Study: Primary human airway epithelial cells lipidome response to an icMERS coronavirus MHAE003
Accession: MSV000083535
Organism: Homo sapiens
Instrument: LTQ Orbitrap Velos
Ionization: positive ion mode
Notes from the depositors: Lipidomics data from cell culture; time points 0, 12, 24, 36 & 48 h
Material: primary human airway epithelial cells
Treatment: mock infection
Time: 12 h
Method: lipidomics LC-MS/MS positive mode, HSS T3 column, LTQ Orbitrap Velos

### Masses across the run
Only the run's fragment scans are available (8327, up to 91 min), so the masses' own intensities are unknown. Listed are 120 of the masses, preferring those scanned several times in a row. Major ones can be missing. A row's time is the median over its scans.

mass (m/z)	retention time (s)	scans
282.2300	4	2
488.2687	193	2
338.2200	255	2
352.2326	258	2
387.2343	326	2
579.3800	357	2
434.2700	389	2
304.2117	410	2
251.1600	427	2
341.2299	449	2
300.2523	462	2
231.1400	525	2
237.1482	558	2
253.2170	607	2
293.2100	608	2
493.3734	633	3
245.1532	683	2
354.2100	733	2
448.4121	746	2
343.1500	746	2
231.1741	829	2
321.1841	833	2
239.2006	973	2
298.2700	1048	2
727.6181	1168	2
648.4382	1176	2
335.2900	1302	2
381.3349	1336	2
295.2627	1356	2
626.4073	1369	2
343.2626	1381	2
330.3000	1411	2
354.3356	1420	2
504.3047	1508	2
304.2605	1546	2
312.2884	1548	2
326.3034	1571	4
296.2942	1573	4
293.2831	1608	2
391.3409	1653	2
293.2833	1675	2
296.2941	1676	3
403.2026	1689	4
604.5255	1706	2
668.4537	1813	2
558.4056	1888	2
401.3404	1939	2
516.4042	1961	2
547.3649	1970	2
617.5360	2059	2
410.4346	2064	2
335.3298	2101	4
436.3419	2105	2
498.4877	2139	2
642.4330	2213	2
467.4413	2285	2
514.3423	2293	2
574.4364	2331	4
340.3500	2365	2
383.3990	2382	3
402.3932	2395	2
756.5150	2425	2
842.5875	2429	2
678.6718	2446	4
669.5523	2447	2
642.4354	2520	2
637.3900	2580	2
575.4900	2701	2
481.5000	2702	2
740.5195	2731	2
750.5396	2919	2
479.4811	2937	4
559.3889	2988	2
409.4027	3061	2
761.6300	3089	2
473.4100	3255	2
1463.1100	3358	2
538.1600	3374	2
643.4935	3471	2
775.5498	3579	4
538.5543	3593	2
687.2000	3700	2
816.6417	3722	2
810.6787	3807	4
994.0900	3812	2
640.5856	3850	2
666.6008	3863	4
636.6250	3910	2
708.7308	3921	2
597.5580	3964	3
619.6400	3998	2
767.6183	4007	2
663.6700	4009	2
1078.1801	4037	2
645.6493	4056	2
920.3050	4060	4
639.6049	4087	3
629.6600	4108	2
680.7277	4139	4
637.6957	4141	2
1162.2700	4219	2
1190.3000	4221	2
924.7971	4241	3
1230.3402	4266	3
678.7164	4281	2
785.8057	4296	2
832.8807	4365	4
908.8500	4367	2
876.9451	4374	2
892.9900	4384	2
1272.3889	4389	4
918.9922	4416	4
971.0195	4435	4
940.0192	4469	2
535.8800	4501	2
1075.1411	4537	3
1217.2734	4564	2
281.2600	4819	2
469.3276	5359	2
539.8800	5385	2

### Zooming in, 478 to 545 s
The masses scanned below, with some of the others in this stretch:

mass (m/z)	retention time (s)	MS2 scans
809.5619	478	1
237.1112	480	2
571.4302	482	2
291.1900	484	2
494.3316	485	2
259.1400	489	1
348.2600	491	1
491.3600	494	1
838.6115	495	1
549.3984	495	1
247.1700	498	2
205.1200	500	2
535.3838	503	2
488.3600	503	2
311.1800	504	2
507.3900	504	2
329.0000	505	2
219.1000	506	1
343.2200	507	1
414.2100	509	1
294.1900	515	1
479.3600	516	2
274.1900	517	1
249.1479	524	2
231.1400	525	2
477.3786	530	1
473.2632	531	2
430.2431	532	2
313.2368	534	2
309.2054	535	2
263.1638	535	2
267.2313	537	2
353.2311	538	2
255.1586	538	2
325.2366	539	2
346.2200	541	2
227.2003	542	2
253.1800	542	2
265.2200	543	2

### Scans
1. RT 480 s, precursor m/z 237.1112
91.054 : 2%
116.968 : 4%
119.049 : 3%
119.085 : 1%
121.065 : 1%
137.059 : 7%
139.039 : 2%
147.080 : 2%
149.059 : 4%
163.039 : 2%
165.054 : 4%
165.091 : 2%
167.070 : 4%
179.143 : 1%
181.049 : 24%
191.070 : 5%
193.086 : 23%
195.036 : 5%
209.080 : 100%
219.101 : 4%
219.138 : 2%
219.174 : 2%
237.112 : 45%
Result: Ion C13H17O4+, likely [M+H]+ of C13H16O4; structure open.
Peaks:
- 237.112 precursor
- 219.101 C13H15O3+ (loss of H2O)
- 209.080 C11H13O4+ (loss of C2H4)
- 193.086 C11H13O3+ (loss of C2H4O)
- 191.070 C11H11O3+ (loss of C2H6O)
- 181.049 C9H9O4+ (loss of C4H8)
- 149.059 C9H9O2+ (loss of C4H8O2)
- 137.059 C8H9O2+ (loss of C5H8O2)

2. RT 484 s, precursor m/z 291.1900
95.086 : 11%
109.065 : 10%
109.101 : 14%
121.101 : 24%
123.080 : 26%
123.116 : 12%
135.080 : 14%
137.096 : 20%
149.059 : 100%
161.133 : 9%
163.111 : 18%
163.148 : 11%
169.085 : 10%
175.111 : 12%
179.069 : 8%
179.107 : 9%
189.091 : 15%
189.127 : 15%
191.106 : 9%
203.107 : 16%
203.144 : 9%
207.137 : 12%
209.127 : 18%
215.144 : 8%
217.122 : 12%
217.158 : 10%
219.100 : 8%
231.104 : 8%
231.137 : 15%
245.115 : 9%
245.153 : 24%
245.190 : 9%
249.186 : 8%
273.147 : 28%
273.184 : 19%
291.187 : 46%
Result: Fragments with one fitting formula: 163.148 C12H19+, 161.133 C12H17+, 123.116 C9H15+, 121.101 C9H13+, 109.101 C8H13+, 95.086 C7H11+. Formula: undetermined. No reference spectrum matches.

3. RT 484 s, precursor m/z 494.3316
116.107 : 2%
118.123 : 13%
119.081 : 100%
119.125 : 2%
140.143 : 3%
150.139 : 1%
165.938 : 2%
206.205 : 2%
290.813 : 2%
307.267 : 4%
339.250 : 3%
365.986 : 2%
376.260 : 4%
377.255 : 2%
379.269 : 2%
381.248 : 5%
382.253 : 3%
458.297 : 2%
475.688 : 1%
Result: Fragments with one fitting formula: 119.081 C4H11N2O2+, 118.123 C6H16NO+. Formula: undetermined. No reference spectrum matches.

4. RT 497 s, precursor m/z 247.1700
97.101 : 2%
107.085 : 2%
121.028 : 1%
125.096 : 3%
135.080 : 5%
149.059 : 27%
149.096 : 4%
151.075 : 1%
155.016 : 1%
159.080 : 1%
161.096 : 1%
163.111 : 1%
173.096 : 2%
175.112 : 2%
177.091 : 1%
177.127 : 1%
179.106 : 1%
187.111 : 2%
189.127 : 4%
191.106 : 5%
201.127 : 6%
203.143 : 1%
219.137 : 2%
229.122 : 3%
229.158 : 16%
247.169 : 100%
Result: Ion C16H23O2+, likely [M+H]+ of C16H22O2; structure open.
Peaks:
- 247.169 precursor
- 229.158 C16H21O+ (loss of H2O)
- 219.137 C14H19O2+ (loss of C2H4)
- 203.143 C14H19O+ (loss of C2H4O)
- 201.127 C14H17O+ (loss of C2H6O)
- 191.106 C12H15O2+ (loss of C4H8)
- 189.127 C13H17O+ (loss of C3H6O)
- 187.111 C13H15O+ (loss of C3H8O)
- 179.106 C11H15O2+ (loss of C5H8)
- 177.091 C11H13O2+ (loss of C5H10)
- 175.112 C12H15O+ (loss of C4H8O)
- 173.096 C12H13O+ (loss of C4H10O)
- 149.096 C10H13O+ (loss of C6H10O)
- 149.059 C9H9O2+ (loss of C7H14)
- 135.080 C9H11O+ (loss of C7H12O)
- 125.096 C8H13O+ (loss of C8H10O)
- 107.085 C8H11+ (loss of C8H12O2)
- 97.101 C7H13+ (loss of C9H10O2)

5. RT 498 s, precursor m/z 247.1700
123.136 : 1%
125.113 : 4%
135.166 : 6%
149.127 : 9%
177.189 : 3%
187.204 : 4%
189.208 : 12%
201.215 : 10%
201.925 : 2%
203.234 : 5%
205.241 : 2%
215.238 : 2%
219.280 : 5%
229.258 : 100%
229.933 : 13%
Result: Composition C16H23O2+; not identified further. This scan alone may not settle the call. Some main peaks are unassigned, so the spectrum may be mixed.

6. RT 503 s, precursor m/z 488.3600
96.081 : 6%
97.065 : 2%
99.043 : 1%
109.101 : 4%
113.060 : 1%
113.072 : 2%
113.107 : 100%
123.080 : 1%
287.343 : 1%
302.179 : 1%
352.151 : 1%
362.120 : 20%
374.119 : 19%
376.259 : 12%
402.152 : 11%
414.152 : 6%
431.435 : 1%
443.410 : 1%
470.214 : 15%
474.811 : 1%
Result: Fragments with one fitting formula: 113.107 C6H13N2+, 96.081 C6H10N+. Formula: undetermined. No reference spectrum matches.

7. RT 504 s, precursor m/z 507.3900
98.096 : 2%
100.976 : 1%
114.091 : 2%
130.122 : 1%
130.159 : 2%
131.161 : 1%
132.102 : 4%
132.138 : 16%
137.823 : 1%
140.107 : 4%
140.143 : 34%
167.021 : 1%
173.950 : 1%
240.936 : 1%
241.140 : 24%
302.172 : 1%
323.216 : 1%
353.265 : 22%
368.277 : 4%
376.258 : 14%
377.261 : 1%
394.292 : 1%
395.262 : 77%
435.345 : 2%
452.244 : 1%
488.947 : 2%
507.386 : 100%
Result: Fragments with one fitting formula: 140.143 C9H18N+, 132.138 C7H18NO+. Formula: undetermined. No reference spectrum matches.

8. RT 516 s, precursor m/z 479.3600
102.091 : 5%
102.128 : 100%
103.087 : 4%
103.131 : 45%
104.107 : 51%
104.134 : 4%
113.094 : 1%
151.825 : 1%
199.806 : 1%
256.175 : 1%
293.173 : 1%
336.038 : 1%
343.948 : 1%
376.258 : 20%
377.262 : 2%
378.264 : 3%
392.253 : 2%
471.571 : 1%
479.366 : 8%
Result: Fragments with one fitting formula: 104.107 C5H14NO+, 102.128 C6H16N+. Possible markers: 104.107 (choline). Formula: undetermined. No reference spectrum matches.

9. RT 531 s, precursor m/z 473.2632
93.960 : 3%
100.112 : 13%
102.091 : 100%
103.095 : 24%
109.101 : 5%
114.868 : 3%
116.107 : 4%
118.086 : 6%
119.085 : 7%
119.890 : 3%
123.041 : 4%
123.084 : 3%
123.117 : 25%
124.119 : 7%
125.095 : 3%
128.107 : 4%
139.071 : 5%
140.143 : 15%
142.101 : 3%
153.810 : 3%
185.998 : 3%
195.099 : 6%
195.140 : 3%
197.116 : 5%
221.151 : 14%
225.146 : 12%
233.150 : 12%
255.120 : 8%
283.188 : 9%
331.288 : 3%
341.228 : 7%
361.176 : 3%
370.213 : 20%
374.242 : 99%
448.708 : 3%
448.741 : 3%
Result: Fragments with one fitting formula: 140.143 C9H18N+, 123.117 C9H15+, 119.085 C9H11+, 118.086 C5H12NO2+, 109.101 C8H13+, 100.112 C6H14N+. Formula: undetermined. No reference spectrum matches.

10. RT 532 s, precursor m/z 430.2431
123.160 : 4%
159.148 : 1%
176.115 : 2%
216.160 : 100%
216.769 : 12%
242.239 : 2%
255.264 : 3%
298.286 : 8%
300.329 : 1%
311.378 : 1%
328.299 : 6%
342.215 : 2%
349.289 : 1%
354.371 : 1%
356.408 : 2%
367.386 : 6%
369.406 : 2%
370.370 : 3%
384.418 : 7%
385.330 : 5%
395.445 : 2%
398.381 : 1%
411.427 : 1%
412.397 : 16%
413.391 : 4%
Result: Likely COC(=O)CCC(=O)OCCN1C(C)(C)CC(OC(=O)CCC(=O)OC)CC1(C)C (C21H35NO8, [M+H]+). This scan alone may not settle the call.
Chance of each structure for C21H35NO8 [M+H]+:
- COC(=O)CCC(=O)OCCN1C(C)(C)CC(OC(=O)CCC(=O)OC)CC1(C)C 73%
- not listed 27%
Peaks:
- 216.160 C11H22NO3+

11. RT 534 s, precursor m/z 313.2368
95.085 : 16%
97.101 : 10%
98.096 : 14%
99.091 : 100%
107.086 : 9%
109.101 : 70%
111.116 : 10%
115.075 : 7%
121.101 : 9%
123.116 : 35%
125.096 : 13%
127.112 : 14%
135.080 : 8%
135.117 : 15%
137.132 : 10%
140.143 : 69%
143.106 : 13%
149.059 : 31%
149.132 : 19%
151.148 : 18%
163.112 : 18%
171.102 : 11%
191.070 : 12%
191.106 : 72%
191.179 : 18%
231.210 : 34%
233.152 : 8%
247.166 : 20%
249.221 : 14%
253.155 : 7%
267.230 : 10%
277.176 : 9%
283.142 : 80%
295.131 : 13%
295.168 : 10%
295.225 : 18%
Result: Ion formula probably C18H33O4+. The call may need more than this one scan.

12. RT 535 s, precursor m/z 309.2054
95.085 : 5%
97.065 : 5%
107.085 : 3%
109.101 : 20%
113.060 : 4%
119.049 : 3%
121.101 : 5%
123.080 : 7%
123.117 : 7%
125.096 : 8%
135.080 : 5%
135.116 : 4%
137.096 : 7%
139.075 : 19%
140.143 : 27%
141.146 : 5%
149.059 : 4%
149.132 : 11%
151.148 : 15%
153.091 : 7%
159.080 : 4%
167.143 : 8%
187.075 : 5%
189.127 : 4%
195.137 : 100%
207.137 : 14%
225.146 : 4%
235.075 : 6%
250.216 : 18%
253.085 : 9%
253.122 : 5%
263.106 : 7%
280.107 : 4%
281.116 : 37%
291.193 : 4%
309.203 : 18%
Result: Ion formula probably C18H29O4+. The call may need more than this one scan.
Peaks:
- 309.203 precursor
- 207.137 C13H19O2+ (loss of C5H10O2)
- 195.137 C12H19O2+ (loss of C6H10O2)
- 189.127 C13H17O+ (loss of C5H12O3)
- 167.143 C11H19O+ (loss of C7H10O3)
- 153.091 C9H13O2+ (loss of C9H16O2)
- 151.148 C11H19+ (loss of C7H10O4)
- 149.132 C11H17+ (loss of C7H12O4)
- 149.059 C9H9O2+ (loss of C9H20O2)
- 139.075 C8H11O2+ (loss of C10H18O2)
- 137.096 C9H13O+ (loss of C9H16O3)
- 135.080 C9H11O+ (loss of C9H18O3)
- 125.096 C8H13O+ (loss of C10H16O3)
- 123.117 C9H15+ (loss of C9H14O4)
- 123.080 C8H11O+ (loss of C10H18O3)
- 121.101 C9H13+ (loss of C9H16O4)
- 109.101 C8H13+
- 97.065 C6H9O+
- 95.085 C7H11+

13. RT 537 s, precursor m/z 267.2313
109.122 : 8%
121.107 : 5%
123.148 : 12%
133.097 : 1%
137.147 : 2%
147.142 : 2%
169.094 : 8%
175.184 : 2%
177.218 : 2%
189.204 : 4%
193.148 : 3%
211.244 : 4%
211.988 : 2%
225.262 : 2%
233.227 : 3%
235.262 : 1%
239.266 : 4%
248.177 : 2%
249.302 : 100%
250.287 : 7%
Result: Composition C17H31O2+; not identified further. This scan alone may not settle the call. Some main peaks are unassigned, so the spectrum may be mixed.

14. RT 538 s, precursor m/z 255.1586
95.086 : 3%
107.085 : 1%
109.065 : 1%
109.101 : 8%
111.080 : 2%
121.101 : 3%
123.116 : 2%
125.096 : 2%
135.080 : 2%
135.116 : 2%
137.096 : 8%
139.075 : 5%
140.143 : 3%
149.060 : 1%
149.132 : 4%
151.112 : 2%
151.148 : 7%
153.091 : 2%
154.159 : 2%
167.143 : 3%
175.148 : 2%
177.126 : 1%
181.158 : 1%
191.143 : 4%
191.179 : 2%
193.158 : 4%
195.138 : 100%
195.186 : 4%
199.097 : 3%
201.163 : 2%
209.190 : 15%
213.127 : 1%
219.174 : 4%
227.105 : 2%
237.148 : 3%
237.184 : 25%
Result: Ion C14H23O4+, likely [M+H]+ of C14H22O4; structure open. This scan alone may not settle the call.
Peaks:
- 195.138 C12H19O2+ (loss of C2H4O2)
- 193.158 C13H21O+ (loss of CH2O3)
- 191.143 C13H19O+ (loss of CH2O2 + H2O)
- 151.148 C11H19+ (loss of C3H4O4)
- 149.132 C11H17+ (loss of C3H6O4)
- 139.075 C8H11O2+ (loss of C6H12O2)
- 137.096 C9H13O+ (loss of C5H10O3)
- 109.101 C8H13+ (loss of C6H10O4)

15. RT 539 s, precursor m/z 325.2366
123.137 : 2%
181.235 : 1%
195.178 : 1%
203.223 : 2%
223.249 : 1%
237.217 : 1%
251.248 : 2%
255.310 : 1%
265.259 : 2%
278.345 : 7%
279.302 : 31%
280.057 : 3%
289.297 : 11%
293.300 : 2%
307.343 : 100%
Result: Composition C19H33O4+; not identified further. This scan alone may not settle the call. Some main peaks are unassigned, so the spectrum may be mixed.

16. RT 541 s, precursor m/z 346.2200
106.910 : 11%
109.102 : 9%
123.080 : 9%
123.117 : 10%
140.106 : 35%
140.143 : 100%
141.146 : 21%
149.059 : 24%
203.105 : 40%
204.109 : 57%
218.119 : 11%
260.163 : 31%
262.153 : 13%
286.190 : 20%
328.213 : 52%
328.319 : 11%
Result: Fragments with one fitting formula: 140.143 C9H18N+, 123.117 C9H15+. Formula: undetermined. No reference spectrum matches.

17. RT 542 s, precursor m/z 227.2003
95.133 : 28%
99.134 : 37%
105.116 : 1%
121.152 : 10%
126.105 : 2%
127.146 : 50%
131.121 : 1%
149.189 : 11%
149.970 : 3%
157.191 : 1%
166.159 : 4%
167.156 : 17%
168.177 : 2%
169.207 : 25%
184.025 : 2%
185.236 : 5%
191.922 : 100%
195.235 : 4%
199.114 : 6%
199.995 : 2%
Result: Composition C14H27O2+; not identified further. This scan alone may not settle the call. Some main peaks are unassigned, so the spectrum may be mixed.

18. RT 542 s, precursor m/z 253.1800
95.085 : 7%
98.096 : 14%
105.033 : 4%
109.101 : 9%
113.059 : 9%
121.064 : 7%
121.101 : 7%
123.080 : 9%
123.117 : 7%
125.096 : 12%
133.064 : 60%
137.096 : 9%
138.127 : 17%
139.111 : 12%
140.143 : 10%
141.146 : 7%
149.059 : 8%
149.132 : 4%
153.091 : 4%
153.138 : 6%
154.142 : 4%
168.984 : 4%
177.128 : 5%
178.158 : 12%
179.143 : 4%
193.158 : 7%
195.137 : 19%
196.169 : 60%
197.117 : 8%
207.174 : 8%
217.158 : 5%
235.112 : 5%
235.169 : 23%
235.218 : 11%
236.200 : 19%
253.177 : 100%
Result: Ion formula probably C15H25O3+. The call may need more than this one scan.
Peaks:
- 253.177 precursor
- 235.169 C15H23O2+ (loss of H2O)
- 217.158 C15H21O+ (loss of 2 H2O)
- 207.174 C14H23O+ (loss of CH2O2)
- 197.117 C11H17O3+ (loss of C4H8)
- 195.137 C12H19O2+ (loss of C3H6O)
- 193.158 C13H21O+ (loss of C2H4O2)
- 179.143 C12H19O+ (loss of C3H6O2)
- 177.128 C12H17O+ (loss of C3H8O2)
- 153.091 C9H13O2+ (loss of C6H12O)
- 149.132 C11H17+ (loss of C4H8O3)
- 139.111 C9H15O+ (loss of C6H10O2)
- 137.096 C9H13O+ (loss of C6H12O2)
- 133.064 C9H9O+
- 125.096 C8H13O+ (loss of C7H12O2)
- 123.117 C9H15+ (loss of C6H10O3)
- 123.080 C8H11O+ (loss of C7H14O2)
- 121.101 C9H13+ (loss of C6H12O3)
- 121.064 C8H9O+ (loss of C7H16O2)
- 113.059 C6H9O2+ (loss of C9H16O)
- 109.101 C8H13+ (loss of C7H12O3)
- 105.033 C7H5O+
- 95.085 C7H11+ (loss of C8H14O3)

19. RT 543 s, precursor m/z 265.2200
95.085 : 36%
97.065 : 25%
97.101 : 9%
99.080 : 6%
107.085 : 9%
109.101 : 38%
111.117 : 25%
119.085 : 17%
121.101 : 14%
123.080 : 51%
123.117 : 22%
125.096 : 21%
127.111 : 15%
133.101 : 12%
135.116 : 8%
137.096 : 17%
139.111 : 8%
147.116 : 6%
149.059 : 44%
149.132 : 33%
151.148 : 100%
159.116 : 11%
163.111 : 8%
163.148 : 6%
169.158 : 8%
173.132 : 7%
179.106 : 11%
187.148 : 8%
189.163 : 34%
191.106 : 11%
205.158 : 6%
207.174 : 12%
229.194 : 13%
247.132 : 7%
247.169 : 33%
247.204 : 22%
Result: Formula: undetermined. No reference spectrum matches.

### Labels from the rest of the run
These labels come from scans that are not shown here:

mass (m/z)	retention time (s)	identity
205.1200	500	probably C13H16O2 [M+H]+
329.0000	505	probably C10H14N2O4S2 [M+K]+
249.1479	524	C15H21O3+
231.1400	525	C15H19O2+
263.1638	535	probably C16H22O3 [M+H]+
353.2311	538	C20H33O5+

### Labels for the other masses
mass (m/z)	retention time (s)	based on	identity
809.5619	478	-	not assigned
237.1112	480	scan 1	probably C13H16O4 [M+H]+
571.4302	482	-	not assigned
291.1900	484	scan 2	not assigned
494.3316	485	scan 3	not assigned
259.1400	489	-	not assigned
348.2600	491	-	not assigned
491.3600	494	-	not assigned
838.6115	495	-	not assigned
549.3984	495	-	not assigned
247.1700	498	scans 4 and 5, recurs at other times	probably C16H22O2 [M+H]+ (perhaps background, or a peak's tail)
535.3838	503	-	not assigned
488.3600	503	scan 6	not assigned
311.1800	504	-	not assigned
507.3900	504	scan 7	not assigned
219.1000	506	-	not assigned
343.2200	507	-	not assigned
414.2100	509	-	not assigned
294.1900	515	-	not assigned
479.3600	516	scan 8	not assigned
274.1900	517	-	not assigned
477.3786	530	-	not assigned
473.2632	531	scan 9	not assigned
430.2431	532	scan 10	likely COC(=O)CCC(=O)OCCN1C(C)(C)CC(OC(=O)CCC(=O)OC)CC1(C)C, C21H35NO8 [M+H]+, usually a lab contaminant
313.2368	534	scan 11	tentatively C18H33O4+
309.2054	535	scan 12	tentatively C18H29O4+
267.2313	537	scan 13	probably C17H31O2+ (the spectrum may be mixed)
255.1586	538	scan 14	probably C14H22O4 [M+H]+
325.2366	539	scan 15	probably C19H33O4+ (the spectrum may be mixed)
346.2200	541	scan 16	not assigned
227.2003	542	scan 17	probably C14H27O2+ (the spectrum may be mixed)
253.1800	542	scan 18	tentatively C15H25O3+
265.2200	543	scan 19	not assigned